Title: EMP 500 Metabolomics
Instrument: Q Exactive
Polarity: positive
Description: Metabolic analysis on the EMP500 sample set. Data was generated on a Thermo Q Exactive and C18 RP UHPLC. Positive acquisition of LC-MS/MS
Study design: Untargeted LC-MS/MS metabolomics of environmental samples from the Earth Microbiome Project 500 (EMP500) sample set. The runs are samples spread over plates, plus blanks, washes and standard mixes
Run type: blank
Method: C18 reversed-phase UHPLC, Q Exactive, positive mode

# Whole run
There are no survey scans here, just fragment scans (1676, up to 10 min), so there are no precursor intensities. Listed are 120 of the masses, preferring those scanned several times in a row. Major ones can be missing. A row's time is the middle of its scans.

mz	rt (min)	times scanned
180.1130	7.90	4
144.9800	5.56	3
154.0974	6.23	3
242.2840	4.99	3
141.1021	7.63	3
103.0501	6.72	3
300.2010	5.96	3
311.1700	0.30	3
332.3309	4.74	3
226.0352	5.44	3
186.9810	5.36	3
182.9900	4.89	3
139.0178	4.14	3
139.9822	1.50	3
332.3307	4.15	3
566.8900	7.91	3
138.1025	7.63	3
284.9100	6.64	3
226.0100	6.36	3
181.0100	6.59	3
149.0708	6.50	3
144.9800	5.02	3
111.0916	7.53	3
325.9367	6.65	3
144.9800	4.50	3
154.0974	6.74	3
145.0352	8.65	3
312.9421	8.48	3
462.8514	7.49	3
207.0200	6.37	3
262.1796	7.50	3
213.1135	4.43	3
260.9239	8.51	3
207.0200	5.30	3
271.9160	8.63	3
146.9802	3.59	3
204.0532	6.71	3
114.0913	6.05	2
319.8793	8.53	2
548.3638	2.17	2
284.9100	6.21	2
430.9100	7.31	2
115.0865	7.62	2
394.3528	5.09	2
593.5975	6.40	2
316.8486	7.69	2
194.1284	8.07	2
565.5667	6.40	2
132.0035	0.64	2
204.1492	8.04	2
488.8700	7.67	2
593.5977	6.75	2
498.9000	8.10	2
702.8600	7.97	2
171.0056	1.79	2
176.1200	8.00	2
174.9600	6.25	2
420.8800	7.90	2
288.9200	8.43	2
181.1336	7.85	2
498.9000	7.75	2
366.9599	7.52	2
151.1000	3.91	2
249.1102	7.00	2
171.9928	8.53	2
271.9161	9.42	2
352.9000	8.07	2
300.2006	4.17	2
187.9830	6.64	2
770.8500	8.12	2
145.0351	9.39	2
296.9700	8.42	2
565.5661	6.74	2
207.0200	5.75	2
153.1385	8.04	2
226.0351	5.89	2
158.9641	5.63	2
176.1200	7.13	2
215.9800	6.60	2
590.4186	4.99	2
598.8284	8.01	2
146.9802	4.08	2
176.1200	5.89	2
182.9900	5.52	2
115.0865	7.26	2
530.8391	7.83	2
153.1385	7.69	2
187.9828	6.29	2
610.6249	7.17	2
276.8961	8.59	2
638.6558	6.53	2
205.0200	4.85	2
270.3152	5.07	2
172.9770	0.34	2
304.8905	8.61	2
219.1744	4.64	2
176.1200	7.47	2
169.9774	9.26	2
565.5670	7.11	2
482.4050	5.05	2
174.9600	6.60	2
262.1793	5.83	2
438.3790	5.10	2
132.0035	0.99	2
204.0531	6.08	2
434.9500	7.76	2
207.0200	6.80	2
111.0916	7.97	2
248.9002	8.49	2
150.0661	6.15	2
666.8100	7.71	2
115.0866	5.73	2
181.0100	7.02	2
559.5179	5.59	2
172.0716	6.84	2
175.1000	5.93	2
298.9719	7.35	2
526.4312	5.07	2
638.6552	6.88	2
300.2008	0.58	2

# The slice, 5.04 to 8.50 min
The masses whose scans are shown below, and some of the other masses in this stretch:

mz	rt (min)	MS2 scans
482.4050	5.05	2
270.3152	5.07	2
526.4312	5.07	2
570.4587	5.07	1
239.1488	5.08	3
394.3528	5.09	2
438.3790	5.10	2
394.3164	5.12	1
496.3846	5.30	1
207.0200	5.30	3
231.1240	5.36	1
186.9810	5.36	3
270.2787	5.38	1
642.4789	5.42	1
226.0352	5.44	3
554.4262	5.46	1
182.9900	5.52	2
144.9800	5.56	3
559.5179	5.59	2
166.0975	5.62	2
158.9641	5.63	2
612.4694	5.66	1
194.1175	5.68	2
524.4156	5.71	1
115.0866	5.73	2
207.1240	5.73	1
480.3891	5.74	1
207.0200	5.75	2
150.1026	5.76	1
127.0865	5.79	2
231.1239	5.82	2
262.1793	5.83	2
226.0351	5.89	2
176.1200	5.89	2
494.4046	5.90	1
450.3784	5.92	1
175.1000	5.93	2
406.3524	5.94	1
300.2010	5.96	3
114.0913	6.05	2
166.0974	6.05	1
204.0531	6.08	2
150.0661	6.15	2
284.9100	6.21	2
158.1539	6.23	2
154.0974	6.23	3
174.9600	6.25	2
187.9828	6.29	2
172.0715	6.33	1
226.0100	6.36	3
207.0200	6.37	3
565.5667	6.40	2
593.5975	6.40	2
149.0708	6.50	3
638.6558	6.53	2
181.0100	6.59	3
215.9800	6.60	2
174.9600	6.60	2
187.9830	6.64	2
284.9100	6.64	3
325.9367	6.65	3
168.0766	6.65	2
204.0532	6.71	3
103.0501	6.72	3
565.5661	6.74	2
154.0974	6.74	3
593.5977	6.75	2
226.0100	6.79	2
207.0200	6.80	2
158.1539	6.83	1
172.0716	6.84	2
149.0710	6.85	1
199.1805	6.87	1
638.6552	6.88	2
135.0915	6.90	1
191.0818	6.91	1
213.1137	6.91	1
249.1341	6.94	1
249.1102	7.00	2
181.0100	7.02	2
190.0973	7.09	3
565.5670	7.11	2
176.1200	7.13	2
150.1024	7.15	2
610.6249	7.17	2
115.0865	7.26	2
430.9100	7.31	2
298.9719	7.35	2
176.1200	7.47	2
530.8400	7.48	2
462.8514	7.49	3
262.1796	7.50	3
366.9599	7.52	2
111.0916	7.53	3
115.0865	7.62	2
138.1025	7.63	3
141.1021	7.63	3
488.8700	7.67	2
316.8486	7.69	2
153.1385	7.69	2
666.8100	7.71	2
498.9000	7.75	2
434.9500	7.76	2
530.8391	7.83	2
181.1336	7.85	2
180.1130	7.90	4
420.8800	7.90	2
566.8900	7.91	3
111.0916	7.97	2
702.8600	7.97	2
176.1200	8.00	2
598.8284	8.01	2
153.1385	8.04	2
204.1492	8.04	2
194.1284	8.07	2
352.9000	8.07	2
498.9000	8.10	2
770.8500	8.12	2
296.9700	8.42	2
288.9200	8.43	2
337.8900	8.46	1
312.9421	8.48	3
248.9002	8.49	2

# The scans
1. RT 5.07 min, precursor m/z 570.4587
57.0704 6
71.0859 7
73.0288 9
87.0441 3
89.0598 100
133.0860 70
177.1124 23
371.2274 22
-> Likely formula C29H60O9 ([M+NH4]+, ion C29H64NO9+). Likely class: Organooxygen compounds.
Peak formulas, by exact mass: m/z 57.0704 C4H9+; m/z 71.0859 C5H11+; m/z 73.0288 C3H5O2+; m/z 89.0598 C4H9O2+; m/z 133.0860 C6H13O3+; m/z 177.1124 C8H17O4+; m/z 371.2274 C16H35O9+
Ranked candidates for C29H60O9 [M+NH4]+: CCCCCCCCCCCC(C)OCCOCCOCCOCCOCCOCCOCCOCCO (0.26); CCCCCCCCCCCCCOCCOCCOCCOCCOCCOCCOCCOCCO (0.14); CCCCCCCCCCC(CC)OCCOCCOCCOCCOCCOCCOCCOCCO (in silico) (0.04); CCCCCCC(CCCCCC)OCCOCCOCCOCCOCCOCCOCCOCCO (in silico) (0.03); something else (0.53)

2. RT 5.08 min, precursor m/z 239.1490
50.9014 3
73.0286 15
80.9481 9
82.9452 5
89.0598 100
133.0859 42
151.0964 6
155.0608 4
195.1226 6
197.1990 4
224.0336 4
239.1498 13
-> Best structure, with high confidence: pentaethylene glycol, OCCOCCOCCOCCOCCO (C10H22O6, [M+H]+). Likely class: Organooxygen compounds.
Peak formulas, by exact mass: m/z 73.0286 C3H5O2+; m/z 89.0598 C4H9O2+ from *CCOCCO; m/z 133.0859 C6H13O3+ from *CCOCCOCCO; m/z 151.0964 C6H15O4+ from *OCCOCCOCCO; m/z 195.1226 C8H19O5+ loss of C2H4O; m/z 239.1498 C10H23O6+ precursor
Ranked candidates for C10H22O6 [M+H]+: pentaethylene glycol, OCCOCCOCCOCCOCCO (0.90); something else (0.10)

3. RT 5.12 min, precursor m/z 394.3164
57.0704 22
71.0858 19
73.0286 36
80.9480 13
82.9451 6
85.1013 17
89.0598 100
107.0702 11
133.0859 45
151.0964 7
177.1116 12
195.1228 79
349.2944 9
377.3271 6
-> Likely formula C20H40O6 ([M+NH4]+, ion C20H44NO6+).
Peak formulas, by exact mass: m/z 57.0704 C4H9+; m/z 71.0858 C5H11+; m/z 73.0286 C3H5O2+; m/z 85.1013 C6H13+; m/z 89.0598 C4H9O2+; m/z 107.0702 C4H11O3+; m/z 133.0859 C6H13O3+; m/z 151.0964 C6H15O4+; m/z 177.1116 C8H17O4+; m/z 195.1228 C8H19O5+; m/z 349.2944 C19H41O5+ loss of CH3NO

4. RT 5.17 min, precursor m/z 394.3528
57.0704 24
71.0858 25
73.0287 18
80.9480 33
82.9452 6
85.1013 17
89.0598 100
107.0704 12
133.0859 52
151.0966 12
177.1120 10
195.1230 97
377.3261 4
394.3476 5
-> Likely formula C21H44O5 ([M+NH4]+, ion C21H48NO5+). Likely class: Organooxygen compounds.
Peak formulas, by exact mass: m/z 57.0704 C4H9+; m/z 71.0858 C5H11+; m/z 73.0287 C3H5O2+; m/z 85.1013 C6H13+; m/z 107.0704 C4H11O3+; m/z 151.0966 C6H15O4+; m/z 195.1230 C8H19O5+; m/z 377.3261 C21H45O5+ loss of NH3

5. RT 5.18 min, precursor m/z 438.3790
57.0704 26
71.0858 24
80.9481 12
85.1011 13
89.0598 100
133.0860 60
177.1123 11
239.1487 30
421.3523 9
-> Likely formula C23H48O6 ([M+NH4]+, ion C23H52NO6+). Likely class: Organooxygen compounds.
Peak formulas, by exact mass: m/z 57.0704 C4H9+; m/z 71.0858 C5H11+; m/z 85.1011 C6H13+; m/z 239.1487 C10H23O6+; m/z 421.3523 C23H49O6+ loss of NH3

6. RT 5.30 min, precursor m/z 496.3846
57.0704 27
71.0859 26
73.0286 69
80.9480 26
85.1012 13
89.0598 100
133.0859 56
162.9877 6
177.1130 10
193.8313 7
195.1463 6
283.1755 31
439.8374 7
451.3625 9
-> Likely formula C25H50O8 ([M+NH4]+, ion C25H54NO8+). Likely class: Carboxylic acids and derivatives.
Peak formulas, by exact mass: m/z 57.0704 C4H9+; m/z 71.0859 C5H11+; m/z 73.0286 C3H5O2+; m/z 85.1012 C6H13+; m/z 89.0598 C4H9O2+; m/z 133.0859 C6H13O3+; m/z 177.1130 C8H17O4+; m/z 283.1755 C12H27O7+; m/z 451.3625 C24H51O7+ loss of CH3NO
Ranked candidates for C25H50O8 [M+NH4]+: CCCCCCCCCCCCOCCOCCOCCOCCOCCOCCOC=O (in silico) (0.18); something else (0.82)

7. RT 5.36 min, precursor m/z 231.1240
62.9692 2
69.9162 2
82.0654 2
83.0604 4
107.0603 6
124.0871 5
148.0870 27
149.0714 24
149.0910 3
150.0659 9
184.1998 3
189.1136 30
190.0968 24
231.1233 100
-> The ion is C12H15N4O+.
Peak formulas, by exact mass: m/z 82.0654 C5H8N+; m/z 83.0604 C4H7N2+; m/z 107.0603 C6H7N2+; m/z 124.0871 C6H10N3+; m/z 148.0870 C8H10N3+ loss of C4H5NO; m/z 149.0714 C8H9N2O+ loss of C4H6N2; m/z 150.0659 C7H8N3O+ loss of C5H7N; m/z 189.1136 C10H13N4+ loss of C2H2O; m/z 190.0968 C10H12N3O+ loss of C2H3N; m/z 231.1233 C12H15N4O+ precursor

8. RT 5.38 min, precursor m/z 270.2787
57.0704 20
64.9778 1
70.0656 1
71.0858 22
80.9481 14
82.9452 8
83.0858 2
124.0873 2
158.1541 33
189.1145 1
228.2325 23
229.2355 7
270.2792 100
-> Likely formula C17H35NO ([M+H]+, ion C17H36NO+).
Peak formulas, by exact mass: m/z 57.0704 C4H9+; m/z 70.0656 C4H8N+; m/z 71.0858 C5H11+; m/z 83.0858 C6H11+; m/z 158.1541 C9H20NO+; m/z 228.2325 C14H30NO+ loss of C3H6; m/z 270.2792 C17H36NO+ precursor

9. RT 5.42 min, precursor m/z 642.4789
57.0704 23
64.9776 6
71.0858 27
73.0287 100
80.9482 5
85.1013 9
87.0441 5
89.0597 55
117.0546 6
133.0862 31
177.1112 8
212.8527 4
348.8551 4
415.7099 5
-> Likely formula C32H64O11 ([M+NH4]+, ion C32H68NO11+).
Peak formulas, by exact mass: m/z 57.0704 C4H9+; m/z 71.0858 C5H11+; m/z 73.0287 C3H5O2+; m/z 85.1013 C6H13+; m/z 87.0441 C4H7O2+; m/z 89.0597 C4H9O2+; m/z 117.0546 C5H9O3+; m/z 133.0862 C6H13O3+; m/z 177.1112 C8H17O4+
Ranked candidates for C32H64O11 [M+NH4]+: CCCCCCCCCCCCCOCCOCCOCCOCCOCCOCCOCCOCCOCCOC=O (in silico) (0.15); CCCCCCCCCCCCCOCCOCCOCCOCCOCCOCCOCCOCCOCCC(=O)O (0.05); something else (0.80)

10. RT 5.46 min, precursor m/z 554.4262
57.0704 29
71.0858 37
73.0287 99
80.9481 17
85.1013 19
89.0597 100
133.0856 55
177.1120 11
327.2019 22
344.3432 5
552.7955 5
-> Likely formula C28H56O9 ([M+NH4]+, ion C28H60NO9+).
Peak formulas, by exact mass: m/z 57.0704 C4H9+; m/z 71.0858 C5H11+; m/z 73.0287 C3H5O2+; m/z 85.1013 C6H13+; m/z 89.0597 C4H9O2+; m/z 133.0856 C6H13O3+; m/z 177.1120 C8H17O4+; m/z 327.2019 C14H31O8+
Ranked candidates for C28H56O9 [M+NH4]+: CCCCCCCCCCCCCC(=O)OCCOCCOCCOCCOCCOCCOCCO (0.25); something else (0.75)

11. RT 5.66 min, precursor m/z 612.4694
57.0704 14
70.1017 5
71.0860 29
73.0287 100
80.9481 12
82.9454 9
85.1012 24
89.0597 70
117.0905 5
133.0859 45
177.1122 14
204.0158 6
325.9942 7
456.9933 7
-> Likely formula C31H62O10 ([M+NH4]+, ion C31H66NO10+).
Peak formulas, by exact mass: m/z 57.0704 C4H9+; m/z 71.0860 C5H11+; m/z 73.0287 C3H5O2+; m/z 85.1012 C6H13+; m/z 89.0597 C4H9O2+; m/z 117.0905 C6H13O2+; m/z 133.0859 C6H13O3+; m/z 177.1122 C8H17O4+

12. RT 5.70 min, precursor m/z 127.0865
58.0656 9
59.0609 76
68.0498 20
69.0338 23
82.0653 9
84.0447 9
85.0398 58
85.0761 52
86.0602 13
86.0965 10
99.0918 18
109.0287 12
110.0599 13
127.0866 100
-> Likely formula C6H10N2O ([M+H]+, ion C6H11N2O+).
Peak formulas, by exact mass: m/z 58.0656 C3H8N+ loss of C3H3NO; m/z 59.0609 C2H7N2+ loss of C4H4O; m/z 68.0498 C4H6N+ loss of C2H5NO; m/z 69.0338 C4H5O+ loss of C2H6N2; m/z 82.0653 C5H8N+ loss of CH3NO; m/z 84.0447 C4H6NO+ loss of C2H5N; m/z 85.0398 C3H5N2O+ loss of C3H6; m/z 85.0761 C4H9N2+ loss of C2H2O; m/z 86.0602 C4H8NO+ loss of C2H3N; m/z 99.0918 C5H11N2+ loss of CO; m/z 110.0599 C6H8NO+ loss of NH3; m/z 127.0866 C6H11N2O+ precursor
Ranked candidates for C6H10N2O [M+H]+: 2,4-dimethyl-4,5-dihydro-1H-pyrimidin-6-one, CC1=NC(C)CC(=O)N1 (0.27); 2-methyl-1,4,5,6-tetrahydro-1,3-diazepin-7-one, CC1=NCCCC(=O)N1 (0.06); something else (0.67)

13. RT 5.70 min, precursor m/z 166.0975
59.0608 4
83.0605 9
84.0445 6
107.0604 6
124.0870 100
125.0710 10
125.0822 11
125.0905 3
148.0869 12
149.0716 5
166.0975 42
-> The ion is C8H12N3O+.
Peak formulas, by exact mass: m/z 83.0605 C4H7N2+ loss of C4H5NO; m/z 84.0445 C4H6NO+ loss of C4H6N2; m/z 107.0604 C6H7N2+ loss of C2H5NO; m/z 124.0870 C6H10N3+ loss of C2H2O; m/z 125.0710 C6H9N2O+ loss of C2H3N; m/z 148.0869 C8H10N3+ loss of H2O; m/z 149.0716 C8H9N2O+ loss of NH3; m/z 166.0975 C8H12N3O+ precursor

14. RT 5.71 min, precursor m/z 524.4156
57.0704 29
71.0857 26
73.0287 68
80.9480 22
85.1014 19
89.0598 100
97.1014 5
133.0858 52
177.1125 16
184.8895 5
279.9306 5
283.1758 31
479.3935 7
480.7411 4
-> Likely formula C27H54O8 ([M+NH4]+, ion C27H58NO8+). Likely class: Carboxylic acids and derivatives.
Peak formulas, by exact mass: m/z 57.0704 C4H9+; m/z 71.0857 C5H11+; m/z 73.0287 C3H5O2+; m/z 85.1014 C6H13+; m/z 97.1014 C7H13+; m/z 283.1758 C12H27O7+; m/z 479.3935 C26H55O7+ loss of CH3NO
Ranked candidates for C27H54O8 [M+NH4]+: CCCCCCCCCCCCCCOCCOCCOCCOCCOCCOCCOC=O (in silico) (0.14); something else (0.86)

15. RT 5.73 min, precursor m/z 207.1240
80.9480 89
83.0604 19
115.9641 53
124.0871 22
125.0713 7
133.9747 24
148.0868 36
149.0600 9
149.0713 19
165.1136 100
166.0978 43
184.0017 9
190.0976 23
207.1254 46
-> The ion is C10H15N4O+.
Peak formulas, by exact mass: m/z 83.0604 C4H7N2+; m/z 124.0871 C6H10N3+ loss of C4H5NO; m/z 125.0713 C6H9N2O+ loss of C4H6N2; m/z 148.0868 C8H10N3+ loss of C2H5NO; m/z 149.0713 C8H9N2O+ loss of C2H6N2; m/z 165.1136 C8H13N4+ loss of C2H2O; m/z 166.0978 C8H12N3O+ loss of C2H3N; m/z 190.0976 C10H12N3O+ loss of NH3; m/z 207.1254 C10H15N4O+ precursor

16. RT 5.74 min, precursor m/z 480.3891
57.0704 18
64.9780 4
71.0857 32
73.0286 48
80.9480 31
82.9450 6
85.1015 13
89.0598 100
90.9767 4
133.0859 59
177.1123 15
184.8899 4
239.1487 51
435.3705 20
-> Likely formula C25H50O7 ([M+NH4]+, ion C25H54NO7+). Likely class: Carboxylic acids and derivatives.
Peak formulas, by exact mass: m/z 57.0704 C4H9+; m/z 71.0857 C5H11+; m/z 73.0286 C3H5O2+; m/z 85.1015 C6H13+; m/z 239.1487 C10H23O6+; m/z 435.3705 C24H51O6+ loss of CH3NO
Ranked candidates for C25H50O7 [M+NH4]+: CCCCCCCCCCCCCCOCCOCCOCCOCCOCCOC=O (in silico) (0.11); CCCCCCCCCCCCCOCCOCCOCCOCCOCCOC(C)=O (0.05); something else (0.84)

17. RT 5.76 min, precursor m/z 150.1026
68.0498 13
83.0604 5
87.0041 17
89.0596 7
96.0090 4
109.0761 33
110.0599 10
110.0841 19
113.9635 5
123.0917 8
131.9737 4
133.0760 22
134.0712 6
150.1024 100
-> The ion is C8H12N3+.
Peak formulas, by exact mass: m/z 68.0498 C4H6N+ loss of C4H6N2; m/z 83.0604 C4H7N2+ loss of C4H5N; m/z 109.0761 C6H9N2+ loss of C2H3N; m/z 123.0917 C7H11N2+ loss of HCN; m/z 133.0760 C8H9N2+ loss of NH3; m/z 134.0712 C7H8N3+ loss of CH4; m/z 150.1024 C8H12N3+ precursor

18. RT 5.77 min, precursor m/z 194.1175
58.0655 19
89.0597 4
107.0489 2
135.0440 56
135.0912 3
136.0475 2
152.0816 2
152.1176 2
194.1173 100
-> The ion is C11H16NO2+.
Peak formulas, by exact mass: m/z 58.0655 C3H8N+; m/z 107.0489 C7H7O+ loss of C4H9NO; m/z 135.0440 C8H7O2+ loss of C3H9N; m/z 194.1173 C11H16NO2+ precursor
Ranked candidates for C11H16NO2 [M]+: (4-carboxyphenyl)methyl-trimethylazanium, C[N+](C)(C)Cc1ccc(C(=O)O)cc1 (0.41); something else (0.59)

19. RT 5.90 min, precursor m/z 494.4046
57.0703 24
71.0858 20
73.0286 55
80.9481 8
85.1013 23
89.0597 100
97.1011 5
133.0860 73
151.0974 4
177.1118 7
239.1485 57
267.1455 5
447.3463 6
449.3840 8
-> Likely formula C26H52O7 ([M+NH4]+, ion C26H56NO7+).
Peak formulas, by exact mass: m/z 57.0703 C4H9+; m/z 71.0858 C5H11+; m/z 73.0286 C3H5O2+; m/z 85.1013 C6H13+; m/z 97.1011 C7H13+; m/z 151.0974 C6H15O4+; m/z 239.1485 C10H23O6+; m/z 267.1455 C11H23O7+; m/z 449.3840 C25H53O6+ loss of CH3NO
Ranked candidates for C26H52O7 [M+NH4]+: CCCCCCCCCCCCCCCOCCOCCOCCOCCOCCOC=O (in silico) (0.09); CCCCCCCCCCCCCCCC(=O)OCCOCCOCCOCCOCCO (0.05); something else (0.86)

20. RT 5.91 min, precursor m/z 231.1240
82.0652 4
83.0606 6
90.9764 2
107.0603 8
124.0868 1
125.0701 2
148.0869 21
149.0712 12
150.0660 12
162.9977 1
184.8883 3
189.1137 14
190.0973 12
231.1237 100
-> The ion is C12H15N4O+.
Peak formulas, by exact mass: m/z 82.0652 C5H8N+; m/z 83.0606 C4H7N2+; m/z 107.0603 C6H7N2+; m/z 124.0868 C6H10N3+; m/z 125.0701 C6H9N2O+; m/z 148.0869 C8H10N3+ loss of C4H5NO; m/z 149.0712 C8H9N2O+ loss of C4H6N2; m/z 150.0660 C7H8N3O+ loss of C5H7N; m/z 189.1137 C10H13N4+ loss of C2H2O; m/z 190.0973 C10H12N3O+ loss of C2H3N; m/z 231.1237 C12H15N4O+ precursor

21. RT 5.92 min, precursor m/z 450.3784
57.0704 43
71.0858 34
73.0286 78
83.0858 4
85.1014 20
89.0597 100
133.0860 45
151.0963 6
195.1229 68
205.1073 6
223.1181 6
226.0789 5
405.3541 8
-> Likely formula C24H48O6 ([M+NH4]+, ion C24H52NO6+). Likely class: Carboxylic acids and derivatives.
Peak formulas, by exact mass: m/z 57.0704 C4H9+; m/z 71.0858 C5H11+; m/z 73.0286 C3H5O2+; m/z 83.0858 C6H11+; m/z 85.1014 C6H13+; m/z 151.0963 C6H15O4+; m/z 195.1229 C8H19O5+; m/z 205.1073 C9H17O5+; m/z 223.1181 C9H19O6+
Ranked candidates for C24H48O6 [M+NH4]+: CCCCCCCCCCCCCCCOCCOCCOCCOCCOC=O (in silico) (0.20); something else (0.80)

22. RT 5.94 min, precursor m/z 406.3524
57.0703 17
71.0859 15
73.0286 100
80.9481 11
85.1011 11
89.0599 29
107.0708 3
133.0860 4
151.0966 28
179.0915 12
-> Likely formula C22H44O5 ([M+NH4]+, ion C22H48NO5+).
Peak formulas, by exact mass: m/z 57.0703 C4H9+; m/z 71.0859 C5H11+; m/z 73.0286 C3H5O2+; m/z 85.1011 C6H13+; m/z 151.0966 C6H15O4+; m/z 179.0915 C7H15O5+
Ranked candidates for C22H44O5 [M+NH4]+: CCCCCCCCCCCCCCCOCCOCCOCCOC=O (in silico) (0.16); something else (0.84)

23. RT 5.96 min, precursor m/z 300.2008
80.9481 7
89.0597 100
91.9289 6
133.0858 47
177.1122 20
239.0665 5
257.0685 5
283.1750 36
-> Best structure, with high confidence: Hexaethylene glycol, OCCOCCOCCOCCOCCOCCO (C12H26O7, [M+NH4]+). Likely class: Organooxygen compounds.
Peak formulas, by exact mass: m/z 89.0597 C4H9O2+ from *CCOCCO; m/z 133.0858 C6H13O3+ from *CCOCCOCCO; m/z 283.1750 C12H27O7+ loss of NH3
Ranked candidates for C12H26O7 [M+NH4]+: Hexaethylene glycol, OCCOCCOCCOCCOCCOCCO (0.93); something else (0.07)

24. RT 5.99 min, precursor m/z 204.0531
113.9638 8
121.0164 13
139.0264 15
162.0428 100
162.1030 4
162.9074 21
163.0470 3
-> Likely formula C8H11N3O ([M+K]+, ion C8H11KN3O+). Another ion of the same compound would help confirm this.
Peak formulas, by exact mass: m/z 121.0164 C4H6KN2+ loss of C4H5NO; m/z 139.0264 C4H8KN2O+ loss of C4H3N; m/z 162.0428 C6H9KN3+ loss of C2H2O

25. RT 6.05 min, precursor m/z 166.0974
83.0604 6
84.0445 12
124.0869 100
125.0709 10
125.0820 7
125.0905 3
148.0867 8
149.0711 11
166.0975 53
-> The ion is C8H12N3O+.
Peak formulas, by exact mass: m/z 83.0604 C4H7N2+ loss of C4H5NO; m/z 84.0445 C4H6NO+ loss of C4H6N2; m/z 124.0869 C6H10N3+ loss of C2H2O; m/z 125.0709 C6H9N2O+ loss of C2H3N; m/z 148.0867 C8H10N3+ loss of H2O; m/z 149.0711 C8H9N2O+ loss of NH3; m/z 166.0975 C8H12N3O+ precursor

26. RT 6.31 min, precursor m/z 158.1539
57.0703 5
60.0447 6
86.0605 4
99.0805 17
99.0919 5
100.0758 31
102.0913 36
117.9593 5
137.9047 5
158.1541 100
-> Likely formula C9H19NO ([M+H]+, ion C9H20NO+).
Peak formulas, by exact mass: m/z 57.0703 C4H9+; m/z 60.0447 C2H6NO+ loss of C7H14; m/z 86.0605 C4H8NO+ loss of C5H12; m/z 99.0805 C6H11O+ loss of C3H9N; m/z 100.0758 C5H10NO+ loss of C4H10; m/z 102.0913 C5H12NO+ loss of C4H8; m/z 158.1541 C9H20NO+ precursor
Ranked candidates for C9H19NO [M+H]+: N,N-dibutylformamide, CCCCN(C=O)CCCC (0.08); N-heptylacetamide, CCCCCCCNC(C)=O (0.05); 3-methyl-N-propylpentanamide, CCCNC(=O)CC(C)CC (0.05); something else (0.82)

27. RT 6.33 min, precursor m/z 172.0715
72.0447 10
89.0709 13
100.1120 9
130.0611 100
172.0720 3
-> Likely formula C6H9N3O3 ([M+H]+, ion C6H10N3O3+).
Peak formulas, by exact mass: m/z 72.0447 C3H6NO+; m/z 89.0709 C3H9N2O+ loss of C3HNO2; m/z 130.0611 C4H8N3O2+ loss of C2H2O; m/z 172.0720 C6H10N3O3+ precursor
Ranked candidates for C6H9N3O3 [M+H]+: 1-[2-(nitromethylidene)imidazolidin-1-yl]ethanone, CC(=O)N1CCNC1=C[N+](=O)[O-] (0.11); something else (0.89)

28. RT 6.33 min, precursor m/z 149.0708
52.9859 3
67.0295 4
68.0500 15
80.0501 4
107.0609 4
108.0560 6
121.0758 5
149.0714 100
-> The ion is C8H9N2O+.
Peak formulas, by exact mass: m/z 67.0295 C3H3N2+ loss of C5H6O; m/z 68.0500 C4H6N+ loss of C4H3NO; m/z 80.0501 C5H6N+ loss of C3H3NO; m/z 107.0609 C6H7N2+ loss of C2H2O; m/z 121.0758 C7H9N2+ loss of CO; m/z 149.0714 C8H9N2O+ precursor

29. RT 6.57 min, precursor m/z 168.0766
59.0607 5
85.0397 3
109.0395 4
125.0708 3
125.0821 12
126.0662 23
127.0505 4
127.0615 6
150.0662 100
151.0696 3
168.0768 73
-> Likely formula C7H9N3O2 ([M+H]+, ion C7H10N3O2+).
Peak formulas, by exact mass: m/z 59.0607 C2H7N2+; m/z 109.0395 C5H5N2O+ loss of C2H5NO; m/z 126.0662 C5H8N3O+ loss of C2H2O; m/z 127.0505 C5H7N2O2+ loss of C2H3N; m/z 150.0662 C7H8N3O+ loss of H2O; m/z 168.0768 C7H10N3O2+ precursor
Ranked candidates for C7H9N3O2 [M+H]+: N-(6-methoxypyrimidin-4-yl)acetamide, COc1cc(NC(C)=O)ncn1 (0.06); CC(=O)c1c(N)nc(C)[nH]c1=O (in silico) (0.04); N-(2-methyl-6-oxo-1H-pyrimidin-4-yl)acetamide, CC(=O)Nc1cc(=O)[nH]c(C)n1 (in silico) (0.03); something else (0.87)

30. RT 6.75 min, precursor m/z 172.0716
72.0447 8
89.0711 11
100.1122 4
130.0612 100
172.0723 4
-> Likely formula C6H9N3O3 ([M+H]+, ion C6H10N3O3+).
Peak formulas, by exact mass: m/z 72.0447 C3H6NO+; m/z 89.0711 C3H9N2O+ loss of C3HNO2; m/z 130.0612 C4H8N3O2+ loss of C2H2O; m/z 172.0723 C6H10N3O3+ precursor
Ranked candidates for C6H9N3O3 [M+H]+: 1-[2-(nitromethylidene)imidazolidin-1-yl]ethanone, CC(=O)N1CCNC1=C[N+](=O)[O-] (0.11); something else (0.89)

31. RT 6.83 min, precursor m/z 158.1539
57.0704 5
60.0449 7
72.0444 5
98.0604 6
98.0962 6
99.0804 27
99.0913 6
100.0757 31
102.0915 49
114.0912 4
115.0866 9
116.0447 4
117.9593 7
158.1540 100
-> Likely formula C9H19NO ([M+H]+, ion C9H20NO+).
Peak formulas, by exact mass: m/z 57.0704 C4H9+; m/z 60.0449 C2H6NO+ loss of C7H14; m/z 72.0444 C3H6NO+ loss of C6H14; m/z 98.0962 C6H12N+ loss of C3H8O; m/z 99.0804 C6H11O+ loss of C3H9N; m/z 100.0757 C5H10NO+ loss of C4H10; m/z 102.0915 C5H12NO+ loss of C4H8; m/z 114.0912 C6H12NO+ loss of C3H8; m/z 158.1540 C9H20NO+ precursor
Ranked candidates for C9H19NO [M+H]+: N,N-dibutylformamide, CCCCN(C=O)CCCC (0.08); N-heptylacetamide, CCCCCCCNC(C)=O (0.05); 3-methyl-N-propylpentanamide, CCCNC(=O)CC(C)CC (0.05); something else (0.82)

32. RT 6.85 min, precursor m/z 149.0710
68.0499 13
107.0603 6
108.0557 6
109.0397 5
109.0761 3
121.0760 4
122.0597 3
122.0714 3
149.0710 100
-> The ion is C8H9N2O+.
Peak formulas, by exact mass: m/z 68.0499 C4H6N+ loss of C4H3NO; m/z 107.0603 C6H7N2+ loss of C2H2O; m/z 109.0397 C5H5N2O+ loss of C3H4; m/z 121.0760 C7H9N2+ loss of CO; m/z 122.0597 C7H8NO+ loss of HCN; m/z 149.0710 C8H9N2O+ precursor

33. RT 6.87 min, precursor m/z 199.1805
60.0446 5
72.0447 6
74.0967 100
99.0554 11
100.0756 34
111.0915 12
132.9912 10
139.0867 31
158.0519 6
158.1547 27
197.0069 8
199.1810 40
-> Likely formula C11H22N2O ([M+H]+, ion C11H23N2O+).
Peak formulas, by exact mass: m/z 60.0446 C2H6NO+; m/z 72.0447 C3H6NO+; m/z 74.0967 C4H12N+; m/z 99.0554 C4H7N2O+; m/z 100.0756 C5H10NO+ loss of C6H13N; m/z 111.0915 C6H11N2+ loss of C5H12O; m/z 158.1547 C9H20NO+ loss of C2H3N; m/z 199.1810 C11H23N2O+ precursor
Ranked candidates for C11H22N2O [M+H]+: 3-cyclohexyl-1,1-diethylurea, CCN(CC)C(=O)NC1CCCCC1 (0.36); something else (0.64)

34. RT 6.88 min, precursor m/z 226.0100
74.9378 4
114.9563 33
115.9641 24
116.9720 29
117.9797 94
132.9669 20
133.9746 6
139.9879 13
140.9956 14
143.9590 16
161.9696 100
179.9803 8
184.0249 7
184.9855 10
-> Likely inorganic or metal-containing ion.

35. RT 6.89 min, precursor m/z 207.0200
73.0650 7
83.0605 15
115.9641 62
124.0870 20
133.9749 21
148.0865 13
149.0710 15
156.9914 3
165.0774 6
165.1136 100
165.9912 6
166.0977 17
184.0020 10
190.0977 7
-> No formula scored well. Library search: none.

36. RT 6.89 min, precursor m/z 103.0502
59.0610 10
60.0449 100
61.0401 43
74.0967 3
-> [M+H]+ of C3H6N2O2, probably Acetylurea, CC(=O)NC(N)=O.
Peak formulas, by exact mass: m/z 59.0610 C2H7N2+ loss of CO2; m/z 60.0449 C2H6NO+ loss of HNCO
Ranked candidates for C3H6N2O2 [M+H]+: Acetylurea, CC(=O)NC(N)=O (0.80); something else (0.20)

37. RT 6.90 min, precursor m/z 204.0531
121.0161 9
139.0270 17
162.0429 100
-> Likely formula C8H11N3O ([M+K]+, ion C8H11KN3O+). Likely class: Organonitrogen compounds. Another ion of the same compound would help confirm this.
Peak formulas, by exact mass: m/z 121.0161 C4H6KN2+ loss of C4H5NO; m/z 139.0270 C4H8KN2O+ loss of C4H3N; m/z 162.0429 C6H9KN3+ loss of C2H2O

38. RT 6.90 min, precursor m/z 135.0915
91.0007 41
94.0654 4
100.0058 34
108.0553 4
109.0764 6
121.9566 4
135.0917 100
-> Best ion formula, uncertain: C8H11N2+. Possibly formed in the source.

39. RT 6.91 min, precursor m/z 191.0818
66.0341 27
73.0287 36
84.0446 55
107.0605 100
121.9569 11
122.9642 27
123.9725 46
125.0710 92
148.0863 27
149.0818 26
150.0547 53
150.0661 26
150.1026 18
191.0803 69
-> Formula candidates: C10H11N2O2+, score 0.71. If right, neutral C10H10N2O2, [M+H]+. Assuming C10H11N2O2+: assigned ions: 150.0547 C8H8NO2+, 125.0710 C6H9N2O+, 107.0605 C6H7N2+, 84.0446 C4H6NO+, 73.0287 C3H5O2+, 66.0341 C4H4N+. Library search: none.

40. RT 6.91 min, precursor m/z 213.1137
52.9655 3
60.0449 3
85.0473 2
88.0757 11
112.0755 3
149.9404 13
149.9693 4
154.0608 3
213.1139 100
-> Likely inorganic or metal-containing ion. A better scan would help confirm this.

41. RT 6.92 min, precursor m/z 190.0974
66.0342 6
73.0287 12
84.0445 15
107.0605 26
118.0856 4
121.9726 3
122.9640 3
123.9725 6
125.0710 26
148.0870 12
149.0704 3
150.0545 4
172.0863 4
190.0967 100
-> Likely formula C10H11N3O ([M+H]+, ion C10H12N3O+).
Peak formulas, by exact mass: m/z 66.0342 C4H4N+; m/z 84.0445 C4H6NO+; m/z 107.0605 C6H7N2+ loss of C4H5NO; m/z 125.0710 C6H9N2O+ loss of C4H3N; m/z 148.0870 C8H10N3+ loss of C2H2O; m/z 149.0704 C8H9N2O+ loss of C2H3N; m/z 172.0863 C10H10N3+ loss of H2O; m/z 190.0967 C10H12N3O+ precursor
Ranked candidates for C10H11N3O [M+H]+: Cc1cc(C)n2c(=O)cc(C)nc2n1 (in silico) (0.20); something else (0.80)

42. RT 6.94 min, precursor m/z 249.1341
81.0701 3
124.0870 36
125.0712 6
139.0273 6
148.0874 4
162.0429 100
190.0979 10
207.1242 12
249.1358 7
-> Best ion formula, uncertain: C12H17N4O2+. Another ion of the same compound would help confirm this.
Peak formulas, by exact mass: m/z 124.0870 C6H10N3+; m/z 125.0712 C6H9N2O+; m/z 162.0429 C8H6N2O2+•; m/z 190.0979 C10H12N3O+ loss of C2H5NO; m/z 207.1242 C10H15N4O+ loss of C2H2O; m/z 249.1358 C12H17N4O2+ precursor

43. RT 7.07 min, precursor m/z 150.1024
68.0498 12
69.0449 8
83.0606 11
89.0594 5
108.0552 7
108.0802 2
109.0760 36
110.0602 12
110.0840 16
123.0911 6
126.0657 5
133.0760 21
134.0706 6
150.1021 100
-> The ion is C8H12N3+.
Peak formulas, by exact mass: m/z 68.0498 C4H6N+ loss of C4H6N2; m/z 69.0449 C3H5N2+ loss of C5H7N; m/z 83.0606 C4H7N2+ loss of C4H5N; m/z 108.0552 C5H6N3+ loss of C3H6; m/z 108.0802 C7H10N+ loss of CH2N2; m/z 109.0760 C6H9N2+ loss of C2H3N; m/z 123.0911 C7H11N2+ loss of HCN; m/z 133.0760 C8H9N2+ loss of NH3; m/z 134.0706 C7H8N3+ loss of CH4; m/z 150.1021 C8H12N3+ precursor

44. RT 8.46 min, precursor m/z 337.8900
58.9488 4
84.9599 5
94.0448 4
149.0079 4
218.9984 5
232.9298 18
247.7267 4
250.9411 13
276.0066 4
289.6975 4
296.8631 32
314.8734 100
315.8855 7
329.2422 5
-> Likely inorganic or metal-containing ion.

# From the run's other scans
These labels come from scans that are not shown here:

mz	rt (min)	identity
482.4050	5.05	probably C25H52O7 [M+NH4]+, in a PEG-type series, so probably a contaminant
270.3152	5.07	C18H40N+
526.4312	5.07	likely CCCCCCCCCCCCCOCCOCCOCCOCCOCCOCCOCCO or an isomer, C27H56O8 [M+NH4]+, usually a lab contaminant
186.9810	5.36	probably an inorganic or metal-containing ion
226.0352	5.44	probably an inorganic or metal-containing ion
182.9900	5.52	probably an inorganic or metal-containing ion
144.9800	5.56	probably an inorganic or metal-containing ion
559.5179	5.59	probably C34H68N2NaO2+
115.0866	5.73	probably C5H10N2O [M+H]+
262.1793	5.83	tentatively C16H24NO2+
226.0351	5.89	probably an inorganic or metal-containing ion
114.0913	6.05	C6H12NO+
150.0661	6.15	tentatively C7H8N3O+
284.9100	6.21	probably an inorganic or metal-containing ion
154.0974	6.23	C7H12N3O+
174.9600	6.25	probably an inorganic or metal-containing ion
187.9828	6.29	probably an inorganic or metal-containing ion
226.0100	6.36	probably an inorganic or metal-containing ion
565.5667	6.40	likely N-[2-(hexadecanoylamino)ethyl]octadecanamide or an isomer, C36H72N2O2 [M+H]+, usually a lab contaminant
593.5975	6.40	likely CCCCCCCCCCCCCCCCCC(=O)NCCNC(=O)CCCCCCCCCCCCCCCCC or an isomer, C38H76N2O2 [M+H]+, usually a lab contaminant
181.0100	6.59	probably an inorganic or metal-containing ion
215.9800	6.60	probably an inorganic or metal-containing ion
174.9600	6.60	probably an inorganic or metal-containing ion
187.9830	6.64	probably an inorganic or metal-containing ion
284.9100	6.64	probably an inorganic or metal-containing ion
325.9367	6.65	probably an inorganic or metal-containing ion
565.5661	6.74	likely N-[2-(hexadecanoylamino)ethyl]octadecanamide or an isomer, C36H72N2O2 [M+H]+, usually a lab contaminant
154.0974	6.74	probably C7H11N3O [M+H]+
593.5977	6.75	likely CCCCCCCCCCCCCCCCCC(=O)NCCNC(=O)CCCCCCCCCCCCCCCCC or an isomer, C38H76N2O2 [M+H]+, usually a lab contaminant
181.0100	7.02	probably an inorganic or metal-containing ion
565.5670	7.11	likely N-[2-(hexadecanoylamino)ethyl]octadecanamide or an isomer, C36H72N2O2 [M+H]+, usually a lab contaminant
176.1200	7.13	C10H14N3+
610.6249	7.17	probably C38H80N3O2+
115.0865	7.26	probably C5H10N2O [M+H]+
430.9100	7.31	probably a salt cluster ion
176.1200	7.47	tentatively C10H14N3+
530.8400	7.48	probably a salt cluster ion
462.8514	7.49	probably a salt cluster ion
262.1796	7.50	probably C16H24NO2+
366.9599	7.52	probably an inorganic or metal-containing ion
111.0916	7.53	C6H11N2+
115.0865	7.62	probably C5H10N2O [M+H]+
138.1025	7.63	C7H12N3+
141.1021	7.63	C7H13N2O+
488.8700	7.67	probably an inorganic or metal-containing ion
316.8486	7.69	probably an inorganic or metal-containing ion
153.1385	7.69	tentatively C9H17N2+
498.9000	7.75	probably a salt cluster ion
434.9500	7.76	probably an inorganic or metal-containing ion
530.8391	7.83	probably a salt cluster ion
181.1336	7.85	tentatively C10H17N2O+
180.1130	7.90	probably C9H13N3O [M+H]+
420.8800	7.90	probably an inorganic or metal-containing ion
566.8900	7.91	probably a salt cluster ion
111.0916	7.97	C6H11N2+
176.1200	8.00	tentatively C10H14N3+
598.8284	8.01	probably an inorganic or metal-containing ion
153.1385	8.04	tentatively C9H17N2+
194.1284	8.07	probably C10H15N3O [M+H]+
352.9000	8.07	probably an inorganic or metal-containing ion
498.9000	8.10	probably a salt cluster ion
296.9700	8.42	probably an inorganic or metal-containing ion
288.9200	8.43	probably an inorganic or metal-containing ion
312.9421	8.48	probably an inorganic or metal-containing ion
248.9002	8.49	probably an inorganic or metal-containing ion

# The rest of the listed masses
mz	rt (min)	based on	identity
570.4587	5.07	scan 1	probably C29H60O9 [M+NH4]+, in a PEG-type series, so probably a contaminant
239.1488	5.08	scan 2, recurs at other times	pentaethylene glycol, C10H22O6 [M+H]+, usually a lab contaminant (perhaps background, or a peak's tail)
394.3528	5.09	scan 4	probably C21H44O5 [M+NH4]+, in a PEG-type series, so probably a contaminant
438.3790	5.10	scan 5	probably C23H48O6 [M+NH4]+, in a PEG-type series, so probably a contaminant
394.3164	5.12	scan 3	probably C20H40O6 [M+NH4]+, in a PEG-type series, so probably a contaminant
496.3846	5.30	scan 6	probably C25H50O8 [M+NH4]+
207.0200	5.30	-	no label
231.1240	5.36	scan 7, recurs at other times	C12H15N4O+ (perhaps background, or a peak's tail)
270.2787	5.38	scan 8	probably C17H35NO [M+H]+
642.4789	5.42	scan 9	probably C32H64O11 [M+NH4]+
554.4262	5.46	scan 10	probably C28H56O9 [M+NH4]+
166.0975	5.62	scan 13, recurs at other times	C8H12N3O+ (perhaps background, or a peak's tail)
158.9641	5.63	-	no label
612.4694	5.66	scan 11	probably C31H62O10 [M+NH4]+
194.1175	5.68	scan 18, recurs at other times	C11H16NO2+ (perhaps background, or a peak's tail)
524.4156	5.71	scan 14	probably C27H54O8 [M+NH4]+
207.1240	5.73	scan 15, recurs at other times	C10H15N4O+ (perhaps background, or a peak's tail)
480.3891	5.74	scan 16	probably C25H50O7 [M+NH4]+
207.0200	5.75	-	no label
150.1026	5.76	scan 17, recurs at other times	C8H12N3+ (perhaps background, or a peak's tail)
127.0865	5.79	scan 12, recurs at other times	probably C6H10N2O [M+H]+ (perhaps background, or a peak's tail)
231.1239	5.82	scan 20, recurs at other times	C12H15N4O+ (perhaps background, or a peak's tail)
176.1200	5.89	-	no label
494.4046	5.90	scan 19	probably C26H52O7 [M+NH4]+
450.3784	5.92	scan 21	probably C24H48O6 [M+NH4]+
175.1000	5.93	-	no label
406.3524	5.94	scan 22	probably C22H44O5 [M+NH4]+
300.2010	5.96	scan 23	Hexaethylene glycol, C12H26O7 [M+NH4]+, usually a lab contaminant
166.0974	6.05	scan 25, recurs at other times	C8H12N3O+ (perhaps background, or a peak's tail)
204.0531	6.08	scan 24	probably C8H11N3O [M+K]+
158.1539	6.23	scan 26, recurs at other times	probably C9H19NO [M+H]+ (perhaps background, or a peak's tail)
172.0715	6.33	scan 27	probably C6H9N3O3 [M+H]+
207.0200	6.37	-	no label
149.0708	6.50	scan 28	C8H9N2O+
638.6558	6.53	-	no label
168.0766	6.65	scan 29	probably C7H9N3O2 [M+H]+
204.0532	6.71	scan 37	probably C8H11N3O [M+K]+
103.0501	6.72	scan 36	likely Acetylurea, C3H6N2O2 [M+H]+
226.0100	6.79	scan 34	probably an inorganic or metal-containing ion
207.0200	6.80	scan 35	no label
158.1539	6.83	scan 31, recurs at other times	probably C9H19NO [M+H]+ (perhaps background, or a peak's tail)
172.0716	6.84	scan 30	probably C6H9N3O3 [M+H]+
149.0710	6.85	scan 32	C8H9N2O+
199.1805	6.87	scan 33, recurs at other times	probably C11H22N2O [M+H]+ (perhaps background, or a peak's tail)
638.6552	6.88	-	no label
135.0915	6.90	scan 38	tentatively C8H11N2+
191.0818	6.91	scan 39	no label
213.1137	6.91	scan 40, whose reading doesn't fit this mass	no label
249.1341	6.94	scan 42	tentatively C12H17N4O2+
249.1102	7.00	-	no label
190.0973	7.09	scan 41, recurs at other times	probably C10H11N3O [M+H]+ (perhaps background, or a peak's tail)
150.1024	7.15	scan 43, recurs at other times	C8H12N3+ (perhaps background, or a peak's tail)
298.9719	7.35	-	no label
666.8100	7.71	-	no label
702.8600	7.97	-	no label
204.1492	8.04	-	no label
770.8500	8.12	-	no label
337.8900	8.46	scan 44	probably an inorganic or metal-containing ion